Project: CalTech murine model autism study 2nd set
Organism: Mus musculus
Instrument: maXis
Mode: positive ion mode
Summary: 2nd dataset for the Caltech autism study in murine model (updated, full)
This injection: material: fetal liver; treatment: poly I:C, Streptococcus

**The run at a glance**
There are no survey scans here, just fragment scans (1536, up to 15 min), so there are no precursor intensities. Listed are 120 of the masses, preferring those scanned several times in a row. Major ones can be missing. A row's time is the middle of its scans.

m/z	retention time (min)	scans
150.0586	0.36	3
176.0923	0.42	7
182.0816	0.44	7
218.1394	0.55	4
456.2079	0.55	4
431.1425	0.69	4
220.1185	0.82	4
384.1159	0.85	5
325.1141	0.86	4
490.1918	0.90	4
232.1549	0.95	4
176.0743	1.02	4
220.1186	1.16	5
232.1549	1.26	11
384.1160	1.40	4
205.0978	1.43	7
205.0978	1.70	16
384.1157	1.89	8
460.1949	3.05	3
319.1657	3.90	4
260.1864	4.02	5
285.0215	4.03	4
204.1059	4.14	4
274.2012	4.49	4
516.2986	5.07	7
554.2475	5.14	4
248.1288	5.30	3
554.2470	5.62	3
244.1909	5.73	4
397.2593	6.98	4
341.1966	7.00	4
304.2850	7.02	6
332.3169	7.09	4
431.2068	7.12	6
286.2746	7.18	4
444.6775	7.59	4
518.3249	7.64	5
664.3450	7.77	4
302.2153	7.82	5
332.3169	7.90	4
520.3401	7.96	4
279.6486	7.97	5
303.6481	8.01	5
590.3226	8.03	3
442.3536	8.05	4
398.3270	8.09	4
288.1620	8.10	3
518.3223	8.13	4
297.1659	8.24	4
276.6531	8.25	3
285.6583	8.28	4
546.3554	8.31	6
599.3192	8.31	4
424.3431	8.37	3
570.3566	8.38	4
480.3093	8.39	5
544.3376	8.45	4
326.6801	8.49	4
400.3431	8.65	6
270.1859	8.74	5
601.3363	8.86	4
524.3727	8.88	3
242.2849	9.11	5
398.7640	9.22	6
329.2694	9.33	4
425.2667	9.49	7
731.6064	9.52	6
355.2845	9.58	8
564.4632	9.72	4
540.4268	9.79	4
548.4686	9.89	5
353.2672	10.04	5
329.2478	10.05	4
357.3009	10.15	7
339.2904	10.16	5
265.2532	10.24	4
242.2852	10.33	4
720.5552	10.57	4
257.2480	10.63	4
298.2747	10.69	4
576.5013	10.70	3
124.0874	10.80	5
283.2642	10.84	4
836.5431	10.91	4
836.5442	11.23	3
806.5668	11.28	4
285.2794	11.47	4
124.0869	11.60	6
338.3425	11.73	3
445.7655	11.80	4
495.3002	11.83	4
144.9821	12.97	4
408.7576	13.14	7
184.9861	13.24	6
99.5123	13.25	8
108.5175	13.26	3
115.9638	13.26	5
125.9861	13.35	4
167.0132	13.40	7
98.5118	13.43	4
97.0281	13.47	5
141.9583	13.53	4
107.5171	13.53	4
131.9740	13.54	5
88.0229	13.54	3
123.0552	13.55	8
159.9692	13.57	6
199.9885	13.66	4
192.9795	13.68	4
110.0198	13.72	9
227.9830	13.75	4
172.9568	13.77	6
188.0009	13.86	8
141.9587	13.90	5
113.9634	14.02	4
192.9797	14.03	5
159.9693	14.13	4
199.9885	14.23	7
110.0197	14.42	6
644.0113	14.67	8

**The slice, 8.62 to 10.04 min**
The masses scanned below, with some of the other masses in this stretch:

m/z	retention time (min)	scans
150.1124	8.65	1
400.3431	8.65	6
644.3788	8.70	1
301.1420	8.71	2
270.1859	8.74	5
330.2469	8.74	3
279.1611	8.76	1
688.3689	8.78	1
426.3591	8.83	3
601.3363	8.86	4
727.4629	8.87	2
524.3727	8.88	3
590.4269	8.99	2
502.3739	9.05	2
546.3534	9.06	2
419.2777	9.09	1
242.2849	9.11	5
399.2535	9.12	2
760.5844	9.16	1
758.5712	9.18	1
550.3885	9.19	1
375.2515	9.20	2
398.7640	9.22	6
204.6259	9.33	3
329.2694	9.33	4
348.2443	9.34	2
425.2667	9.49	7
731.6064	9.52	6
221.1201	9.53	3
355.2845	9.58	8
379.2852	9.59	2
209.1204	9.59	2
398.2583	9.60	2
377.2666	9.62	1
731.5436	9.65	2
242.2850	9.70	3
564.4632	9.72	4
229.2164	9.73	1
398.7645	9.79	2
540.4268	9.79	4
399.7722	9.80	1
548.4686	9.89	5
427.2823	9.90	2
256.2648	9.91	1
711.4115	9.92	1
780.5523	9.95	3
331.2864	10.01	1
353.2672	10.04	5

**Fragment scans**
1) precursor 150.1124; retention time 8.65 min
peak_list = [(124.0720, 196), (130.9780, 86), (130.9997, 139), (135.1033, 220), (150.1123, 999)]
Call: Tentative composition C6H16NO3+.

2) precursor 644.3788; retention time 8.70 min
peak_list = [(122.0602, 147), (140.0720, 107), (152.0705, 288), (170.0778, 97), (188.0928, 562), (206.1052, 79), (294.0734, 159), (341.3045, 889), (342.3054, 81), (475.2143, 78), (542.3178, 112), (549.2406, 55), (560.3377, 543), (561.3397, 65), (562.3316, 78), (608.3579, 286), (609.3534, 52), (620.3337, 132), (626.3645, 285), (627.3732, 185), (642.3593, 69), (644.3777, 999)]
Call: Likely formula C29H58NO12P ([M+H]+, ion C29H59NO12P+).
Ranked candidates for C29H58NO12P [M+H]+: CCCCCCCCCCCCCCCCCC(=O)OCC(O)COP(=O)(O)OCCNCC1(O)OCC(O)C(O)C1O: 0.16 | CCCCCCCCCCCCCCCCCC(=O)OC(CO)COP(=O)(O)OCCNCC1(O)OCC(O)C(O)C1O: 0.16 | not listed: 0.68
Assigned peaks: 122.0602 = C7H8NO+ | 152.0705 = C8H10NO2+ | 341.3045 = C21H41O3+ | 562.3316 = C24H53NO11P+ (C5H6O lost) | 608.3579 = C29H55NO10P+ (2 H2O lost) | 626.3645 = C29H57NO11P+ (H2O lost) | 644.3777 = precursor

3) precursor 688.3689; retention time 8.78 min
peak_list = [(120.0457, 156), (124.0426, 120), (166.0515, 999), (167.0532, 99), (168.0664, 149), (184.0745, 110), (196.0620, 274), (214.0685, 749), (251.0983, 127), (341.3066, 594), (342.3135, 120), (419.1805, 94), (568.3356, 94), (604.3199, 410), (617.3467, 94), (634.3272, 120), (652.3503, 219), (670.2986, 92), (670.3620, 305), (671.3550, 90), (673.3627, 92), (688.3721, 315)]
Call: Ion C41H49F3N3O3+; neutral C41H48F3N3O3, RDBE 18; structure open.
Assigned peaks: 120.0457 = C4H7FNO2+ | 124.0426 = C6H5FN2+• | 166.0515 = C11H6N2+• | 168.0664 = C8H10NO3+ | 196.0620 = C12H8N2O+• | 342.3135 = C24H40N+ | 634.3272 = C37H43F3N3O3+ (C4H6 lost) | 652.3503 = C41H45F3N3O+ (2 H2O lost) | 670.3620 = C41H47F3N3O2+ (H2O lost) | 688.3721 = precursor

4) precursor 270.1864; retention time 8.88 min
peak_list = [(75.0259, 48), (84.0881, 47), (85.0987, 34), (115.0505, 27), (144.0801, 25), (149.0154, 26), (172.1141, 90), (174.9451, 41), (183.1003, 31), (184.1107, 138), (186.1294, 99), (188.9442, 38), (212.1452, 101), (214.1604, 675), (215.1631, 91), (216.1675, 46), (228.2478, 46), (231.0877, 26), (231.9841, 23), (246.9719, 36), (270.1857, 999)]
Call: Ion formula C18H24NO+; adduct and structure open. This scan alone may not settle the call.

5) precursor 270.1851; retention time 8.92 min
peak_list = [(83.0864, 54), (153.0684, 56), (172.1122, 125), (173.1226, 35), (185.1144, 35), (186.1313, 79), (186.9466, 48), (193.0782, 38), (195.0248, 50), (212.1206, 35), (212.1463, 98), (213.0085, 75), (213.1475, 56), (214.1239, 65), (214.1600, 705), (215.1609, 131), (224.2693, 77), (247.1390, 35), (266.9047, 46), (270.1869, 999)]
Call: Likely formula C18H23NO ([M+H]+, ion C18H24NO+). This scan alone may not settle the call.
Assigned peaks: 83.0864 = C6H11+ | 172.1122 = C12H14N+ (C6H10O lost) | 214.1600 = C15H20N+ (C3H4O lost) | 270.1869 = precursor

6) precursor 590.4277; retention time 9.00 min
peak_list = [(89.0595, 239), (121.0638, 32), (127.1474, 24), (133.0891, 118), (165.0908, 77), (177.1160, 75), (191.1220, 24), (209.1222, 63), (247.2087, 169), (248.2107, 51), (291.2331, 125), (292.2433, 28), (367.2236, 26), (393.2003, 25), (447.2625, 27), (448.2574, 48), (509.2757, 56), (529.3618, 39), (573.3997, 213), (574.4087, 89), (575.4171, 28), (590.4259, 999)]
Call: Tentative composition C31H60NO9+. Likely class: Phenol ethers.
Assigned peaks: 121.0638 = C8H9O+ | 127.1474 = C9H19+ | 165.0908 = C10H13O2+ | 291.2331 = C19H31O2+ | 529.3618 = C28H51NO8+• | 573.3997 = C31H57O9+ (NH3 lost) | 590.4259 = precursor

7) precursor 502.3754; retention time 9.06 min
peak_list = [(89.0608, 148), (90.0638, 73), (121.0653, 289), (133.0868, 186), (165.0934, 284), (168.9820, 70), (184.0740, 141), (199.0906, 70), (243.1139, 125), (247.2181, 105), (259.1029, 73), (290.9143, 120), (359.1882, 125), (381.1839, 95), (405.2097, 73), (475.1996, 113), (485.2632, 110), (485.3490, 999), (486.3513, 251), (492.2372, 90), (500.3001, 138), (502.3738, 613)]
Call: Tentative composition C27H52NO7+.
Assigned peaks: 121.0653 = C8H9O+ | 485.3490 = C27H49O7+ (NH3 lost) | 502.3738 = precursor

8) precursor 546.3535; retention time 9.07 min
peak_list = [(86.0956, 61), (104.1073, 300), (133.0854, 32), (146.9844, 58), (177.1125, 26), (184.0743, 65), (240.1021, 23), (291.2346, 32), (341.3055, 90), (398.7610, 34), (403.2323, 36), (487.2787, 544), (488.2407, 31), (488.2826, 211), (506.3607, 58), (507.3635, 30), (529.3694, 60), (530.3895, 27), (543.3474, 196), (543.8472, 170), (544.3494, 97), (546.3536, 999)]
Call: Likely the lipid LPC 18:0 (C26H54NO7P, [M+Na]+).
Assigned peaks: 86.0956 = C5H12N+ | 104.1073 = C5H14NO+ | 146.9844 = C4H4O4P+ | 341.3055 = C21H41O3+ | 487.2787 = C23H45NaO7P+ (C3H9N lost)

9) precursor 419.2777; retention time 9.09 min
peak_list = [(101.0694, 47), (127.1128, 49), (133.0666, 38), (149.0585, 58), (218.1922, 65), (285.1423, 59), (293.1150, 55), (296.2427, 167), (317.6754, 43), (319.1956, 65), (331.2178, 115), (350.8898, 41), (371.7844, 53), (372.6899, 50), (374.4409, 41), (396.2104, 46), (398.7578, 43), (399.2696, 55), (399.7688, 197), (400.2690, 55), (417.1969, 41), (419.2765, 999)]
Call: Mass differences fit HF to 399.2696.

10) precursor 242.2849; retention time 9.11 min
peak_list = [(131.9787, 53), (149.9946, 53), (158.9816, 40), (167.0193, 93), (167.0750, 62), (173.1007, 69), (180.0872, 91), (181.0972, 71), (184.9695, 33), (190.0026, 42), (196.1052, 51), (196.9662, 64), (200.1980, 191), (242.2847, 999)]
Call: Tentative composition C16H36N+.

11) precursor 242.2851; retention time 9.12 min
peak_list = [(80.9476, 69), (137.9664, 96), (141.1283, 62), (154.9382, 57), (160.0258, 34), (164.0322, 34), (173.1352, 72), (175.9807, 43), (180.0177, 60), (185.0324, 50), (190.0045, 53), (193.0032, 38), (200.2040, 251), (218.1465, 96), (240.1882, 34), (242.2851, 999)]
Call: Tentative composition C16H36N+.

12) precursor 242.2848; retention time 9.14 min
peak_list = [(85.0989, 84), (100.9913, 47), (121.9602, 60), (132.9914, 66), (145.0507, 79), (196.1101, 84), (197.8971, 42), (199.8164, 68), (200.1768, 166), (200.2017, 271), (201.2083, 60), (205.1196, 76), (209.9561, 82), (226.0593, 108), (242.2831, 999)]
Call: Tentative composition C16H36N+.

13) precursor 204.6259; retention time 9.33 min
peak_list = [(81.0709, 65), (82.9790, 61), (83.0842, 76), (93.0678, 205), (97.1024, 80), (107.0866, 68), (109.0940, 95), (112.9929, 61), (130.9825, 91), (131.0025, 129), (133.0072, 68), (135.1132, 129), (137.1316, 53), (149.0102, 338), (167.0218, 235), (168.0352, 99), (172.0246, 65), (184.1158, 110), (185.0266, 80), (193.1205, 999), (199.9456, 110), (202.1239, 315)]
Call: No annotation.

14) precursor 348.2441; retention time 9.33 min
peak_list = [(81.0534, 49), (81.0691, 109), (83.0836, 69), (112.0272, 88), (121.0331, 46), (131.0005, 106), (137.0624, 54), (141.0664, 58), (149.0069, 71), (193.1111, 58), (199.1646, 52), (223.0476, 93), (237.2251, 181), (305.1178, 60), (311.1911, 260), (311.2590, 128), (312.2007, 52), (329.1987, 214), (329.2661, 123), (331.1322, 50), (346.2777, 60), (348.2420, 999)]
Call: By mass alone: 81.0691 C6H9+.

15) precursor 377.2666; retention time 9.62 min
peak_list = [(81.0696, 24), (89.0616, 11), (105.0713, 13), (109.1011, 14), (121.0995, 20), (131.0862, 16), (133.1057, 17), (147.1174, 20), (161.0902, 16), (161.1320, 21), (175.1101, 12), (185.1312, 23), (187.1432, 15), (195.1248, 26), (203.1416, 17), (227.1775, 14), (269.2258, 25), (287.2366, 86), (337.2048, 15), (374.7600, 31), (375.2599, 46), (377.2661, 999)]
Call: [M+Na]+ of MG 18:2, C21H38O4. This ion alone may not settle the call.
Assigned peaks: 81.0696 = C6H9+ | 109.1011 = C8H13+ | 131.0862 = C10H11+ | 147.1174 = C11H15+ | 161.1320 = C12H17+ | 175.1101 = C10H16NaO+ | 185.1312 = C14H17+ | 269.2258 = C20H29+ | 287.2366 = C20H31O+ | 377.2661 = precursor

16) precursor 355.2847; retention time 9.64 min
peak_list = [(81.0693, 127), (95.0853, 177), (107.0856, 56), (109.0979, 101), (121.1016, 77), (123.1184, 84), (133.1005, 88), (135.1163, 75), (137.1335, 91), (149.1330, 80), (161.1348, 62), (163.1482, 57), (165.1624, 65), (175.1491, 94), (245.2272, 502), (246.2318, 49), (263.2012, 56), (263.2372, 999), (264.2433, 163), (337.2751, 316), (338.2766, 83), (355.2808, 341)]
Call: Appears at about the same time as scan 15, and together they fit one molecule, C21H38O4, as [M+Na]+ there and [M+H]+ here. MG 18:2, C21H38O4, [M+H]+ (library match). The chain is known only by its carbons and double bonds.
Assigned peaks: 81.0693 = C6H9+ | 95.0853 = C7H11+ | 107.0856 = C8H11+ | 121.1016 = C9H13+ | 133.1005 = C10H13+ | 135.1163 = C10H15+ | 149.1330 = C11H17+ | 163.1482 = C12H19+ | 165.1624 = C12H21+ | 245.2272 = C18H29+ | 263.2372 = C18H31O+ (C3H8O3 lost) | 337.2751 = C21H37O3+ (H2O lost) | 355.2808 = precursor

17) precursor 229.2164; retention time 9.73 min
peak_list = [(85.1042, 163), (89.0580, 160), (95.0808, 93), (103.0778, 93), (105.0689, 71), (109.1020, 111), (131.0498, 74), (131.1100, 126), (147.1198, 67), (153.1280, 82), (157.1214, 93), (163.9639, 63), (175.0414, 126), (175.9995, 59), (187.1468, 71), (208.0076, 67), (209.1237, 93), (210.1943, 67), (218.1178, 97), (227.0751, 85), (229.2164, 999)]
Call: Likely formula C14H28O2 ([M+H]+, ion C14H29O2+).

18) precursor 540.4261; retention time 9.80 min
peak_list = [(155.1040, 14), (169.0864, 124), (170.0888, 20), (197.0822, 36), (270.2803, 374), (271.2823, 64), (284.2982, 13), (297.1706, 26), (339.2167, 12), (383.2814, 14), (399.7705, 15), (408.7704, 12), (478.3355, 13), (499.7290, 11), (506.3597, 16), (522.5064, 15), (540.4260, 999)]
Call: Candidate ion formulas, none certain: C31H58NO6+ 0.64. If C31H58NO6+: assigned ions: 297.1706 C16H25O5+, 270.2803 C17H36NO+, 169.0864 C9H13O3+.

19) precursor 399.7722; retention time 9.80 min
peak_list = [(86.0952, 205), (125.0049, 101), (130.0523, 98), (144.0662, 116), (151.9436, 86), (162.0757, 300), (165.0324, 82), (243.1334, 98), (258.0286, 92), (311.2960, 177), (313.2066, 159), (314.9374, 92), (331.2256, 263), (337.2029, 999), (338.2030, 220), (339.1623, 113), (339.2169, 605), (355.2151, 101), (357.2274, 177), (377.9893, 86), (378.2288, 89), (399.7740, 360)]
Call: By mass alone: 86.0952 C5H12N+.

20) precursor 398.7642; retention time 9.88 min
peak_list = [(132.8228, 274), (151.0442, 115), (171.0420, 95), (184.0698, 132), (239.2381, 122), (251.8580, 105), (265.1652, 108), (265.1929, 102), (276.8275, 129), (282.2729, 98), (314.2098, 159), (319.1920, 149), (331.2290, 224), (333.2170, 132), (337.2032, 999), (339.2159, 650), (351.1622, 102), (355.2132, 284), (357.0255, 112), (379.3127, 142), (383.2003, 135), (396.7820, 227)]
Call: Unknown.

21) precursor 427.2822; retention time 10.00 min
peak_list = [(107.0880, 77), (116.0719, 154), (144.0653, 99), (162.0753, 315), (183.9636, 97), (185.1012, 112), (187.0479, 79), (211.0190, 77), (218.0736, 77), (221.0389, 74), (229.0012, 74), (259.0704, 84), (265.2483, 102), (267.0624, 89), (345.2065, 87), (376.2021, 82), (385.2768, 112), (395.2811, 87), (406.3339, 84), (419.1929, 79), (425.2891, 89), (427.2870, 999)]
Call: By mass alone: 144.0653 C6H10NO3+.

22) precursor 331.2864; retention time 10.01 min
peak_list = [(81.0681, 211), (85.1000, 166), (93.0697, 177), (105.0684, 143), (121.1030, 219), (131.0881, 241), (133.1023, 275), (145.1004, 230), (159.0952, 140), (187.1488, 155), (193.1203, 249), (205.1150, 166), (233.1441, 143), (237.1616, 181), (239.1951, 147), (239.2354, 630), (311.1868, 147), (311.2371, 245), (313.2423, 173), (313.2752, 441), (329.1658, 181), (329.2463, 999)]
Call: Mass differences fit H2O to 313.2752. By mass alone: 93.0697 C7H9+, 85.1000 C6H13+.

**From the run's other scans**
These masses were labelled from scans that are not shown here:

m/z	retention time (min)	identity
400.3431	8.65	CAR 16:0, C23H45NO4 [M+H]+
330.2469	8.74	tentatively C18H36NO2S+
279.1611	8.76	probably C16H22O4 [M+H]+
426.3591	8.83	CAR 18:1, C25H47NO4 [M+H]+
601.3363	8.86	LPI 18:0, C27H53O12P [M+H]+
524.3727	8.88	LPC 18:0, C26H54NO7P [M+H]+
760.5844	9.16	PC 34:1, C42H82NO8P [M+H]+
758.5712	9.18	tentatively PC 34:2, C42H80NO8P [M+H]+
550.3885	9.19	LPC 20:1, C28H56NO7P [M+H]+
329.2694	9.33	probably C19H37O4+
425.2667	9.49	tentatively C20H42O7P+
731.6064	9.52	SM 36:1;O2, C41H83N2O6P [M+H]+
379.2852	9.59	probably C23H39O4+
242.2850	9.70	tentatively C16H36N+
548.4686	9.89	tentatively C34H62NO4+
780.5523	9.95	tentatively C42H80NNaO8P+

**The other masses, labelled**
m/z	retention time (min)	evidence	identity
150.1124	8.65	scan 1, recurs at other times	tentatively C6H16NO3+ (perhaps background, or a peak's tail)
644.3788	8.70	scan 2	probably C29H58NO12P [M+H]+
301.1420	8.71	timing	probably [M+Na]+ of the molecule that gives 279.1611 (C16H22O4)
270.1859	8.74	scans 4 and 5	probably C18H23NO [M+H]+
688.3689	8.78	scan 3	C41H49F3N3O3+
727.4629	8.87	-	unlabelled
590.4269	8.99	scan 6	tentatively C31H60NO9+
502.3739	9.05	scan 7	tentatively C27H52NO7+
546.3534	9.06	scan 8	likely LPC 18:0, C26H54NO7P [M+Na]+
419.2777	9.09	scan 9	unlabelled
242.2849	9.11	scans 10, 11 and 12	tentatively C16H36N+
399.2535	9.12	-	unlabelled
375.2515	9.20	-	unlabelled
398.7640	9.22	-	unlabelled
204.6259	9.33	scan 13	unlabelled
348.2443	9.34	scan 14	unlabelled
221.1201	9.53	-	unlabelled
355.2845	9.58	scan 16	putatively MG 18:2, C21H38O4 [M+H]+
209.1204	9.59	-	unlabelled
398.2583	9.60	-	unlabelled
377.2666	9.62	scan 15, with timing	probably [M+Na]+ of the molecule that gives 355.2845 (putatively MG 18:2)
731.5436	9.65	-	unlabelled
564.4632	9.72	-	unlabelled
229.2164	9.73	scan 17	probably C14H28O2 [M+H]+
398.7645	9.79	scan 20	unlabelled
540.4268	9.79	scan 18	unlabelled
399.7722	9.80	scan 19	unlabelled
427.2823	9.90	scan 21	unlabelled
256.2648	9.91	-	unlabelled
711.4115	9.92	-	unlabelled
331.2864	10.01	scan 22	unlabelled
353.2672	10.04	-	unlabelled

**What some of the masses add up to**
- At 8.76 min, 2 masses probably come from one molecule, C16H22O4: 279.1611 [M+H]+ and 301.1420 [M+Na]+.
- At 9.58 min, 2 masses probably come from one molecule, putatively MG 18:2 (C21H38O4): 355.2845 [M+H]+ and 377.2666 [M+Na]+.